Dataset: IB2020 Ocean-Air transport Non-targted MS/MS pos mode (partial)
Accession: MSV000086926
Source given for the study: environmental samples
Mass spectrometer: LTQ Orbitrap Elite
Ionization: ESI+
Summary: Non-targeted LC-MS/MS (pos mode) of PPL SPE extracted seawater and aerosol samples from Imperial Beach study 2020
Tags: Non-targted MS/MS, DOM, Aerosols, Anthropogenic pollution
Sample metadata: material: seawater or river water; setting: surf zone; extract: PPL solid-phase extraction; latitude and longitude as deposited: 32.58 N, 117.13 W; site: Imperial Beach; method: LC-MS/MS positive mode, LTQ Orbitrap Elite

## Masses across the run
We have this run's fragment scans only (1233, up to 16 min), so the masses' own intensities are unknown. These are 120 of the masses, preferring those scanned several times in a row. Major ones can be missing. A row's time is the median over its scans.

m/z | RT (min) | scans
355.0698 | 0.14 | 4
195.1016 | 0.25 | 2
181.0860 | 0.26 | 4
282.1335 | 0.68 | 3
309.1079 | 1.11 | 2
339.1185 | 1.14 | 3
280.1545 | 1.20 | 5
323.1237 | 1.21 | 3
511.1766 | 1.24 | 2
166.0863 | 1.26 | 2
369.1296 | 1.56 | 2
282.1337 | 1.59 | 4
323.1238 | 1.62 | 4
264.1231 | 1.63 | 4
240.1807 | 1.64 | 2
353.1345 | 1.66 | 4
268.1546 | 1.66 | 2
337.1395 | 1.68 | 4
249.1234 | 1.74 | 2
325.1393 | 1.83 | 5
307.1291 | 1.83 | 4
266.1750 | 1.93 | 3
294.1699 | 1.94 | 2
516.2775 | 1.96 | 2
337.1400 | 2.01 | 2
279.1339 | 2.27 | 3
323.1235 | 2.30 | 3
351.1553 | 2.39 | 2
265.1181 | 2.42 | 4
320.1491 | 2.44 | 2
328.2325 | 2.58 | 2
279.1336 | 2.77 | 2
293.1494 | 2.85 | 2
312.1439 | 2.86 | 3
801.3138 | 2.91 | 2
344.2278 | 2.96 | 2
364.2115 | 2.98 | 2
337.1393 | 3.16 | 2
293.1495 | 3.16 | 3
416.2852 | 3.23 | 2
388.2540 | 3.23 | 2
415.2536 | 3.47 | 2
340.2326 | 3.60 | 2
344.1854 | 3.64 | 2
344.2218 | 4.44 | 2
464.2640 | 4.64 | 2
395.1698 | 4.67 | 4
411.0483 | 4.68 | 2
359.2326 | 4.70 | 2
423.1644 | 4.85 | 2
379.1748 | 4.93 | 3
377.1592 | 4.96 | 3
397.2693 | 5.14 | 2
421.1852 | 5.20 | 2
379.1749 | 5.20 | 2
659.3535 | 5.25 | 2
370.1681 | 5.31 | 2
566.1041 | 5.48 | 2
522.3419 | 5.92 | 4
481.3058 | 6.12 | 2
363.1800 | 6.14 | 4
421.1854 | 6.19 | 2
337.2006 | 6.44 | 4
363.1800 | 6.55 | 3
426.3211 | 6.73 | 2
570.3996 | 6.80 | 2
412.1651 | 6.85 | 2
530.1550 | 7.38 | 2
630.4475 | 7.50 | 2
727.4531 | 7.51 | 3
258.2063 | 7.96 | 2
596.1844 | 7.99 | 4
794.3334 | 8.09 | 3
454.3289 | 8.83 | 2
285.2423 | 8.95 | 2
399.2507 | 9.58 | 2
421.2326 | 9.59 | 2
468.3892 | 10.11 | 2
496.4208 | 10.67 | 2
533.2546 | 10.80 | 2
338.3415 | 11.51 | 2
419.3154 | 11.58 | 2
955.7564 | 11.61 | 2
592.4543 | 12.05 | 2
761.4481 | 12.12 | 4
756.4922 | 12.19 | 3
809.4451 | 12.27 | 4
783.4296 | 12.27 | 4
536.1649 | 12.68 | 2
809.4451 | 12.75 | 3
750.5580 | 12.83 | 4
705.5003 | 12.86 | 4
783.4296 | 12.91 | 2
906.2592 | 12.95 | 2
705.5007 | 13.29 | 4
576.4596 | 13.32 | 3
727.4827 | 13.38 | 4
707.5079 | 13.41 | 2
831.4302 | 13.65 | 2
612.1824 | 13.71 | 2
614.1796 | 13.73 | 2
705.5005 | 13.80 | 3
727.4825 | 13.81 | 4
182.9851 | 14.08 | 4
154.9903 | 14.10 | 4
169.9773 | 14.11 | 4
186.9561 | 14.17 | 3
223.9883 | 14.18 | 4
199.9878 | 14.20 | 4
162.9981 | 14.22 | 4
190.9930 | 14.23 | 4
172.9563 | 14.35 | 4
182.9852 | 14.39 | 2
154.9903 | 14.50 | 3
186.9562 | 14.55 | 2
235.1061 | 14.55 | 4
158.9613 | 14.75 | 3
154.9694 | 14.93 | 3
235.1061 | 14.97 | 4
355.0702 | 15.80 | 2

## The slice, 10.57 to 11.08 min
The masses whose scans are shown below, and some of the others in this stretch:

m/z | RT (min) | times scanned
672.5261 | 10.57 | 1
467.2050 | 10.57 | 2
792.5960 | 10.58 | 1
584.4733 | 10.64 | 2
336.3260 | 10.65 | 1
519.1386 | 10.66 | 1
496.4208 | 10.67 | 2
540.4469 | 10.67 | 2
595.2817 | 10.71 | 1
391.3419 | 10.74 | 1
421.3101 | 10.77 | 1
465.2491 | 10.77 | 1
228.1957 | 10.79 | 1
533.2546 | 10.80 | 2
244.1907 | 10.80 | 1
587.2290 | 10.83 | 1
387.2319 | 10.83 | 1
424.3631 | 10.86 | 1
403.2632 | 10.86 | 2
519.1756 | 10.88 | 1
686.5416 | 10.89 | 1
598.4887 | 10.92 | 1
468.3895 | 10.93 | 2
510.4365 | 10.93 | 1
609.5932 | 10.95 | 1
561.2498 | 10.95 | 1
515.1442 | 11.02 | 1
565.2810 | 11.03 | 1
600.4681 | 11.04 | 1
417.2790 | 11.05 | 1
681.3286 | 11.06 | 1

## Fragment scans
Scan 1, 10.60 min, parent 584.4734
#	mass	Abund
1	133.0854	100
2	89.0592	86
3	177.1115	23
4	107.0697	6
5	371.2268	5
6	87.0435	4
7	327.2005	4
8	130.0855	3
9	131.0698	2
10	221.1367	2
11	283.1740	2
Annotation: [M+NH4]+ of C30H62O9; a weak lead is CCCCCCCCCCCCCCOCCOCCOCCOCCOCCOCCOCCOCCO or something close to it.
Assigned peaks: m/z 371.2268 C16H35O9+ | m/z 177.1115 C8H17O4+ | m/z 133.0854 C6H13O3+ | m/z 107.0697 C4H11O3+ | m/z 89.0592 C4H9O2+

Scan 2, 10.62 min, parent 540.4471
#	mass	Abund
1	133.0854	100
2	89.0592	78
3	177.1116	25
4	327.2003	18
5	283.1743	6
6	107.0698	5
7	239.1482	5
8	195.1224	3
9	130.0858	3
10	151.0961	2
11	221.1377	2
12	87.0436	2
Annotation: [M+NH4]+ of C28H58O8; a weak lead is CCCCCCCCCCCCCCOCCOCCOCCOCCOCCOCCOCCO or something close to it. Likely class: Organooxygen compounds.
Assigned peaks: m/z 327.2003 C14H31O8+ | m/z 283.1743 C12H27O7+ | m/z 239.1482 C10H23O6+ | m/z 107.0698 C4H11O3+

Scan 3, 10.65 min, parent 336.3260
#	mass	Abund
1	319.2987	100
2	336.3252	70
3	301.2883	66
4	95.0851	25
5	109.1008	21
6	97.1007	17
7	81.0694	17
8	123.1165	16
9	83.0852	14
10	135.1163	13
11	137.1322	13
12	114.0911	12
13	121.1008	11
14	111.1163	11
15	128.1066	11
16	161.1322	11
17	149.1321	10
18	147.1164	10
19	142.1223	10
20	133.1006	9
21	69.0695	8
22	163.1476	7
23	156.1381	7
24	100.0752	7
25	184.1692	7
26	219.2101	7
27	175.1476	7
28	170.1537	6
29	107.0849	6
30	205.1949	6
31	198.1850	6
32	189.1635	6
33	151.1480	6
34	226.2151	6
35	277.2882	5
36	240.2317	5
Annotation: Tentatively the lipid FA 22:2 amide (C22H41NO, [M+H]+).
Assigned peaks: m/z 336.3252 C22H42NO+ precursor | m/z 319.2987 C22H39O+ (loss of NH3) | m/z 301.2883 C22H37+ (loss of H2O + NH3) | m/z 277.2882 C20H37+ (loss of C2H5NO) | m/z 240.2317 C15H30NO+ (loss of C7H12) | m/z 226.2151 C14H28NO+ (loss of C8H14) | m/z 219.2101 C16H27+ (loss of C6H15NO) | m/z 205.1949 C15H25+ (loss of C7H17NO) | m/z 198.1850 C12H24NO+ (loss of C10H18) | m/z 184.1692 C11H22NO+ (loss of C11H20) | m/z 175.1476 C13H19+ | m/z 170.1537 C10H20NO+ (loss of C12H22) | m/z 163.1476 C12H19+ (loss of C10H23NO) | m/z 161.1322 C12H17+ | m/z 156.1381 C9H18NO+ (loss of C13H24) | m/z 151.1480 C11H19+ (loss of C11H23NO) | m/z 149.1321 C11H17+ (loss of C11H25NO) | m/z 147.1164 C11H15+ | m/z 142.1223 C8H16NO+ (loss of C14H26) | m/z 137.1322 C10H17+ (loss of C12H25NO) | m/z 135.1163 C10H15+ | m/z 133.1006 C10H13+ | m/z 128.1066 C7H14NO+ | m/z 123.1165 C9H15+ | m/z 121.1008 C9H13+ | m/z 114.0911 C6H12NO+ | m/z 111.1163 C8H15+ | m/z 109.1008 C8H13+ | m/z 107.0849 C8H11+ | m/z 100.0752 C5H10NO+ | m/z 97.1007 C7H13+ | m/z 95.0851 C7H11+ | m/z 83.0852 C6H11+ | m/z 81.0694 C6H9+ | m/z 69.0695 C5H9+

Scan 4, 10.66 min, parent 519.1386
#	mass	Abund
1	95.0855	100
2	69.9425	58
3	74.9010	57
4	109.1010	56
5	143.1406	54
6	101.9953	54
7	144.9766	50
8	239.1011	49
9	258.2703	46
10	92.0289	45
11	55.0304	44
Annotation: Likely siloxane background ion. A better scan would help confirm this.

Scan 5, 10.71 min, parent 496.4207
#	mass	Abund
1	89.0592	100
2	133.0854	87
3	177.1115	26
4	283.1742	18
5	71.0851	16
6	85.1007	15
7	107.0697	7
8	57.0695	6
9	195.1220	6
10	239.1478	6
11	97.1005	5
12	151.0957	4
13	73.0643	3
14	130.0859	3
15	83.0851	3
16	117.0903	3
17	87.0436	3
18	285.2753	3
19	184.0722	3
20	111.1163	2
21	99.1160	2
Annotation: Likely formula C26H54O7 ([M+NH4]+, ion C26H58NO7+).
Assigned peaks: m/z 283.1742 C12H27O7+ | m/z 239.1478 C10H23O6+ | m/z 195.1220 C8H19O5+ | m/z 107.0697 C4H11O3+ | m/z 97.1005 C7H13+ | m/z 85.1007 C6H13+ | m/z 71.0851 C5H11+ | m/z 57.0695 C4H9+

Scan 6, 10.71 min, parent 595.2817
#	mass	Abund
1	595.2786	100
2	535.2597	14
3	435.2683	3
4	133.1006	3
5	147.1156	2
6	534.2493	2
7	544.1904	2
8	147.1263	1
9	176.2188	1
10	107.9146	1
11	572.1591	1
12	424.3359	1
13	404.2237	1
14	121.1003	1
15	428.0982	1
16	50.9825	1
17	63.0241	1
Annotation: Mass differences fit C2H4O2 to 535.2597. Small ions: 133.1006 C10H13+, 121.1003 C9H13+. No confident formula. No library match.

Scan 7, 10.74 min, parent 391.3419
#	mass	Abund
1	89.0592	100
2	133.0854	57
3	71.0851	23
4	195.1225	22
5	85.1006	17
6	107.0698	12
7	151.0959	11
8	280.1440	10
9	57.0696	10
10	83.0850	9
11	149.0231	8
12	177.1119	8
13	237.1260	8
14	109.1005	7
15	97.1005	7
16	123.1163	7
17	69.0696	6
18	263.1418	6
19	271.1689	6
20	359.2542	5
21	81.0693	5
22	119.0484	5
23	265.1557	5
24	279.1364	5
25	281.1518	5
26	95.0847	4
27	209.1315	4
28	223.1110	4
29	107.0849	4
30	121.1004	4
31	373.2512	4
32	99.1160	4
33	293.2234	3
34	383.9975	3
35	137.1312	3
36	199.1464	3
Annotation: [M+H]+ of C22H46O5; a weak lead is 2-[2-[2-(2-tetradecoxyethoxy)ethoxy]ethoxy]ethanol, CCCCCCCCCCCCCCOCCOCCOCCOCCO or something close to it. Likely class: Organooxygen compounds.
Assigned peaks: m/z 195.1225 C8H19O5+ (loss of C14H28) | m/z 151.0959 C6H15O4+ | m/z 123.1163 C9H15+ | m/z 109.1005 C8H13+ | m/z 107.0698 C4H11O3+ | m/z 97.1005 C7H13+ | m/z 95.0847 C7H11+ | m/z 85.1006 C6H13+ | m/z 83.0850 C6H11+ | m/z 81.0693 C6H9+ | m/z 71.0851 C5H11+ | m/z 69.0696 C5H9+ | m/z 57.0696 C4H9+

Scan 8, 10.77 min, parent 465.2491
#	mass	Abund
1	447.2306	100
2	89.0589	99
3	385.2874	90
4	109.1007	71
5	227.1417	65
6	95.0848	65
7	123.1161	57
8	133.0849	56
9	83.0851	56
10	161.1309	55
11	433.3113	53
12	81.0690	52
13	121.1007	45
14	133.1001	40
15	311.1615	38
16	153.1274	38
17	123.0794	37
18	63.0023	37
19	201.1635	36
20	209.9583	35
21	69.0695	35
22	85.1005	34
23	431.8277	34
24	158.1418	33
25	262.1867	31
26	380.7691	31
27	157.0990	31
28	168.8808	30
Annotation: Likely formula C20H42O8S ([M+Na]+, ion C20H42NaO8S+). A better scan would help confirm this.
Assigned peaks: m/z 227.1417 C16H19O+ | m/z 201.1635 C15H21+ | m/z 161.1309 C12H17+ | m/z 153.1274 C10H17O+ | m/z 133.1001 C10H13+ | m/z 133.0849 C6H13O3+ | m/z 123.1161 C9H15+ | m/z 123.0794 C8H11O+ | m/z 121.1007 C9H13+ | m/z 109.1007 C8H13+ | m/z 95.0848 C7H11+ | m/z 89.0589 C4H9O2+ | m/z 85.1005 C6H13+ | m/z 83.0851 C6H11+ | m/z 81.0690 C6H9+ | m/z 69.0695 C5H9+
Structure candidates for C20H42O8S [M+Na]+, most likely first: CCCCCCCCCCCCOCCOCCOCCOCCOS(=O)(=O)O 0.17 | not listed 0.83

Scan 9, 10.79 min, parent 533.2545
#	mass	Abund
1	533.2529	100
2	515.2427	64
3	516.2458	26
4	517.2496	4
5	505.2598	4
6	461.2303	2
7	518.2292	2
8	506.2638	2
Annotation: Tentative composition C33H33N4O3+.
Assigned peaks: m/z 533.2529 C33H33N4O3+ precursor | m/z 515.2427 C33H31N4O2+ (loss of H2O)

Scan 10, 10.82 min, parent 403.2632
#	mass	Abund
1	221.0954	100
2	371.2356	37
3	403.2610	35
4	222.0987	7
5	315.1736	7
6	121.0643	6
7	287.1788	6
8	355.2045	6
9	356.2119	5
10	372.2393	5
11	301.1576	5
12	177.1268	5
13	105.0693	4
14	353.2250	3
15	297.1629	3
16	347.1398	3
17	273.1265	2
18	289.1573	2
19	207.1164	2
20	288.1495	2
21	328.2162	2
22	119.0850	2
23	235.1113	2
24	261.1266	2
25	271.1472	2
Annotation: Tentative composition C28H35O2+.
Assigned peaks: m/z 403.2610 C28H35O2+ precursor | m/z 371.2356 C27H31O+ (loss of CH4O) | m/z 355.2045 C26H27O+ | m/z 315.1736 C23H23O+ (loss of C5H12O) | m/z 301.1576 C22H21O+ (loss of C6H14O) | m/z 287.1788 C22H23+ (loss of C6H12O2) | m/z 221.0954 C16H13O+ (loss of C12H22O) | m/z 177.1268 C12H17O+ | m/z 121.0643 C8H9O+

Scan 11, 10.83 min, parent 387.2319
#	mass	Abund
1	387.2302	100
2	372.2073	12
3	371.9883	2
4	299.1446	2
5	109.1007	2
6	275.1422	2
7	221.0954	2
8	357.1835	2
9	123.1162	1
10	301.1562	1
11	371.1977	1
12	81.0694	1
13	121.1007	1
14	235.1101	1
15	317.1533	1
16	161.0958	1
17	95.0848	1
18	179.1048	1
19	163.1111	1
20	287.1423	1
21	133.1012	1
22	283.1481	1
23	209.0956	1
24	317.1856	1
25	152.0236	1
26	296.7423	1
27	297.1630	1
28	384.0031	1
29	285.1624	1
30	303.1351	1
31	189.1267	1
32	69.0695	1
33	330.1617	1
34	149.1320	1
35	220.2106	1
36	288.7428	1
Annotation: Tentative formulas, best first: C27H31O2+, score 0.73. Under C27H31O2+: assigned product ions: 357.1835 C25H25O2+, 317.1533 C22H21O2+, 297.1630 C23H21+, 287.1423 C21H19O+, 285.1624 C22H21+, 275.1422 C20H19O+, 235.1101 C17H15O+, 221.0954 C16H13O+, 209.0956 C15H13O+, 189.1267 C13H17O+, 163.1111 C11H15O+, 161.0958 C11H13O+, 149.1320 C11H17+, 133.1012 C10H13+, 123.1162 C9H15+, 121.1007 C9H13+, 109.1007 C8H13+, 95.0848 C7H11+, 81.0694 C6H9+, 69.0695 C5H9+. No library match.

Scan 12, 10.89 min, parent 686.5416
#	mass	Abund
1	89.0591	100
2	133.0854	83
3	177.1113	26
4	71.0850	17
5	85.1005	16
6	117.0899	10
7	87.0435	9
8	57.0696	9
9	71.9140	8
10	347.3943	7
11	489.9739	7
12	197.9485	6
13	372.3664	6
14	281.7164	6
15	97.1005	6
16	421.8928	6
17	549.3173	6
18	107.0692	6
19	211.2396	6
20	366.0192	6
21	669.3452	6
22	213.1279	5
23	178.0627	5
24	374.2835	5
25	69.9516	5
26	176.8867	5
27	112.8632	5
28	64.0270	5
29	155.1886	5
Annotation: Likely formula C35H72O11 ([M+NH4]+, ion C35H76NO11+). A better scan would help confirm this.
Assigned peaks: m/z 374.2835 C27H36N+ | m/z 177.1113 C8H17O4+ | m/z 133.0854 C6H13O3+ | m/z 117.0899 C6H13O2+ | m/z 107.0692 C4H11O3+ | m/z 97.1005 C7H13+ | m/z 89.0591 C4H9O2+ | m/z 87.0435 C4H7O2+ | m/z 85.1005 C6H13+ | m/z 71.0850 C5H11+ | m/z 57.0696 C4H9+

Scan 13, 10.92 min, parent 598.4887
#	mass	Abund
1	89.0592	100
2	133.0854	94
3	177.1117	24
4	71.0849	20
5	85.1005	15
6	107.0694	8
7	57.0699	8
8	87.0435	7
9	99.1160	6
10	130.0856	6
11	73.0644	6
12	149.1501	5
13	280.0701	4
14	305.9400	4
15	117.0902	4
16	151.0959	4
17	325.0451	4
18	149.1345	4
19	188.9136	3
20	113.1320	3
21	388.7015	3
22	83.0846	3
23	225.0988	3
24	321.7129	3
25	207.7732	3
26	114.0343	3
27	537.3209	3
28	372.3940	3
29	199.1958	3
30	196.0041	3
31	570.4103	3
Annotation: [M+NH4]+ of C31H64O9; a weak lead is CCCCCCCCCCCCCCCOCCOCCOCCOCCOCCOCCOCCOCCO or something close to it.
Assigned peaks: m/z 107.0694 C4H11O3+ | m/z 99.1160 C7H15+ | m/z 87.0435 C4H7O2+ | m/z 85.1005 C6H13+ | m/z 73.0644 C4H9O+ | m/z 71.0849 C5H11+ | m/z 57.0699 C4H9+

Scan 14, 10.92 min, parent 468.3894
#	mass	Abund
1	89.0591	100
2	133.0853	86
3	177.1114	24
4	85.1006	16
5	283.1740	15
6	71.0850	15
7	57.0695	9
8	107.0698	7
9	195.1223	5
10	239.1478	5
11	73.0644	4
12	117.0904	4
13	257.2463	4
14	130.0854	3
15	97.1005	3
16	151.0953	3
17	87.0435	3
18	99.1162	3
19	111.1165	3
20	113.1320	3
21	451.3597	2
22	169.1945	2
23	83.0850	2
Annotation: Likely formula C24H50O7 ([M+NH4]+, ion C24H54NO7+). Likely class: Organooxygen compounds.
Assigned peaks: m/z 283.1740 C12H27O7+ (loss of C12H27N) | m/z 239.1478 C10H23O6+ | m/z 195.1223 C8H19O5+ | m/z 117.0904 C6H13O2+ | m/z 107.0698 C4H11O3+ | m/z 85.1006 C6H13+ | m/z 73.0644 C4H9O+ | m/z 71.0850 C5H11+ | m/z 57.0695 C4H9+
Structure candidates for C24H50O7 [M+NH4]+, most likely first: Hexaethylene glycol monododecyl ether, CCCCCCCCCCCCOCCOCCOCCOCCOCCOCCO 0.38 | CCCCCCCCCCC(C)OCCOCCOCCOCCOCCOCCO (in silico) 0.05 | not listed 0.57

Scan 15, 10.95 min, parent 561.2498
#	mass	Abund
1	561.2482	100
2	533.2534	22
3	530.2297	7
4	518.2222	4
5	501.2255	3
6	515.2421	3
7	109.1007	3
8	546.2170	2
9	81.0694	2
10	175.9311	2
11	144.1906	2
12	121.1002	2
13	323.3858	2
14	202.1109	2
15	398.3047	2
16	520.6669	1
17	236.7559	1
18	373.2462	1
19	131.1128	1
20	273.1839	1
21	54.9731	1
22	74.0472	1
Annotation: Tentative composition C34H33N4O4+. A better scan would help confirm this.
Assigned peaks: m/z 561.2482 C34H33N4O4+ precursor | m/z 533.2534 C33H33N4O3+ (loss of CO) | m/z 530.2297 C33H30N4O3+• | m/z 515.2421 C33H31N4O2+ (loss of CH2O2) | m/z 501.2255 C32H29N4O2+ (loss of C2H4O2) | m/z 273.1839 C18H25O2+ | m/z 121.1002 C9H13+ | m/z 109.1007 C8H13+ | m/z 81.0694 C6H9+

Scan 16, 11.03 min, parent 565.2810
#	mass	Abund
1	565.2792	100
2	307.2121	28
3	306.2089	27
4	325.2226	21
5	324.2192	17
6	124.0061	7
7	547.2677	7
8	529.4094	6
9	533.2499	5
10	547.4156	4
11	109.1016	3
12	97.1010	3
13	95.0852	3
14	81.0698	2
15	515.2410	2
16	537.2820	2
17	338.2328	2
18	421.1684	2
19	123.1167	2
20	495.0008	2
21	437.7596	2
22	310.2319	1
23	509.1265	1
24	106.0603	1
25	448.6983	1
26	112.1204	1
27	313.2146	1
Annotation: Tentative composition C34H37N4O4+.

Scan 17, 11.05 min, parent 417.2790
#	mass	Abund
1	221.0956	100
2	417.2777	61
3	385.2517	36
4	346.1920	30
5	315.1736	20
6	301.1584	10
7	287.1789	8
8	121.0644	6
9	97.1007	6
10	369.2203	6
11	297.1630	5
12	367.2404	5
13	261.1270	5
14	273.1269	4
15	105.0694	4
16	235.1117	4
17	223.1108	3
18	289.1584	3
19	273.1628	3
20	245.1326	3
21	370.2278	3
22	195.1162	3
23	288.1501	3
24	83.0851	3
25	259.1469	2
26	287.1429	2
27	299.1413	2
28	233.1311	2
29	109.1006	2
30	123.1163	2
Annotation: Mass differences fit CH4O to 385.2517. Tentative formulas, best first: C29H37O2+, score 0.89. Under C29H37O2+: fragment formulas: 385.2517 C28H33O+, 369.2203 C27H29O+, 367.2404 C28H31+, 315.1736 C23H23O+, 301.1584 C22H21O+, 287.1789 C22H23+, 273.1269 C20H17O+, 261.1270 C19H17O+, 221.0956 C16H13O+, 121.0644 C8H9O+, 105.0694 C8H9+, 97.1007 C7H13+. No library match.

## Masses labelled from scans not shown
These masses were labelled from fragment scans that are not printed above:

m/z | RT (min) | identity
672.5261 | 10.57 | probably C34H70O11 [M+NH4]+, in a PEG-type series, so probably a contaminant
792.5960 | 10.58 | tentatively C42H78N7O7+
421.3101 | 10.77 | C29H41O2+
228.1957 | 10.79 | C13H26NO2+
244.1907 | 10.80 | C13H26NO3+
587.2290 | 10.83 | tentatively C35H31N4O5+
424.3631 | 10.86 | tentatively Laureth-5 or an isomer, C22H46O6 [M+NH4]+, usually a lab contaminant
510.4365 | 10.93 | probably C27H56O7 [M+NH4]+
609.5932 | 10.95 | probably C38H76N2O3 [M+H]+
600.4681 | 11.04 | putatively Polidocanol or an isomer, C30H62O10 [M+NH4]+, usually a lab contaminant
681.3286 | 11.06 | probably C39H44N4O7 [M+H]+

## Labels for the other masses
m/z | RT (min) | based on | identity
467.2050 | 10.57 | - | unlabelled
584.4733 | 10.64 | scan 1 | tentatively CCCCCCCCCCCCCCOCCOCCOCCOCCOCCOCCOCCOCCO or an isomer, C30H62O9 [M+NH4]+, usually a lab contaminant
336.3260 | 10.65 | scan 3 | tentatively FA 22:2 amide, C22H41NO [M+H]+, usually a lab contaminant
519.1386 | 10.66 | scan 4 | probably a siloxane background ion
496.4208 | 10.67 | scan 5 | probably C26H54O7 [M+NH4]+, in a PEG-type series, so probably a contaminant
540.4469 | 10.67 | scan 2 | tentatively CCCCCCCCCCCCCCOCCOCCOCCOCCOCCOCCOCCO or an isomer, C28H58O8 [M+NH4]+, usually a lab contaminant
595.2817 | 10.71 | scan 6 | unlabelled
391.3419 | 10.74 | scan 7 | tentatively 2-[2-[2-(2-tetradecoxyethoxy)ethoxy]ethoxy]ethanol or an isomer, C22H46O5 [M+H]+, usually a lab contaminant
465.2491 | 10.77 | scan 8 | probably C20H42O8S [M+Na]+
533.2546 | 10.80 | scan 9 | tentatively C33H33N4O3+
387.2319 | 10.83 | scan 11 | unlabelled
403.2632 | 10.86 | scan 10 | tentatively C28H35O2+
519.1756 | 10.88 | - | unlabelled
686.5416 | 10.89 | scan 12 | probably C35H72O11 [M+NH4]+
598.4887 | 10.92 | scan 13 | tentatively CCCCCCCCCCCCCCCOCCOCCOCCOCCOCCOCCOCCOCCO or an isomer, C31H64O9 [M+NH4]+, usually a lab contaminant
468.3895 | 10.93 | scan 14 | probably C24H50O7 [M+NH4]+
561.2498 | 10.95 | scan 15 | tentatively C34H33N4O4+
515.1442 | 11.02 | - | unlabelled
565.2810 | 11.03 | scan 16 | tentatively C34H37N4O4+
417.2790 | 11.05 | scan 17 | unlabelled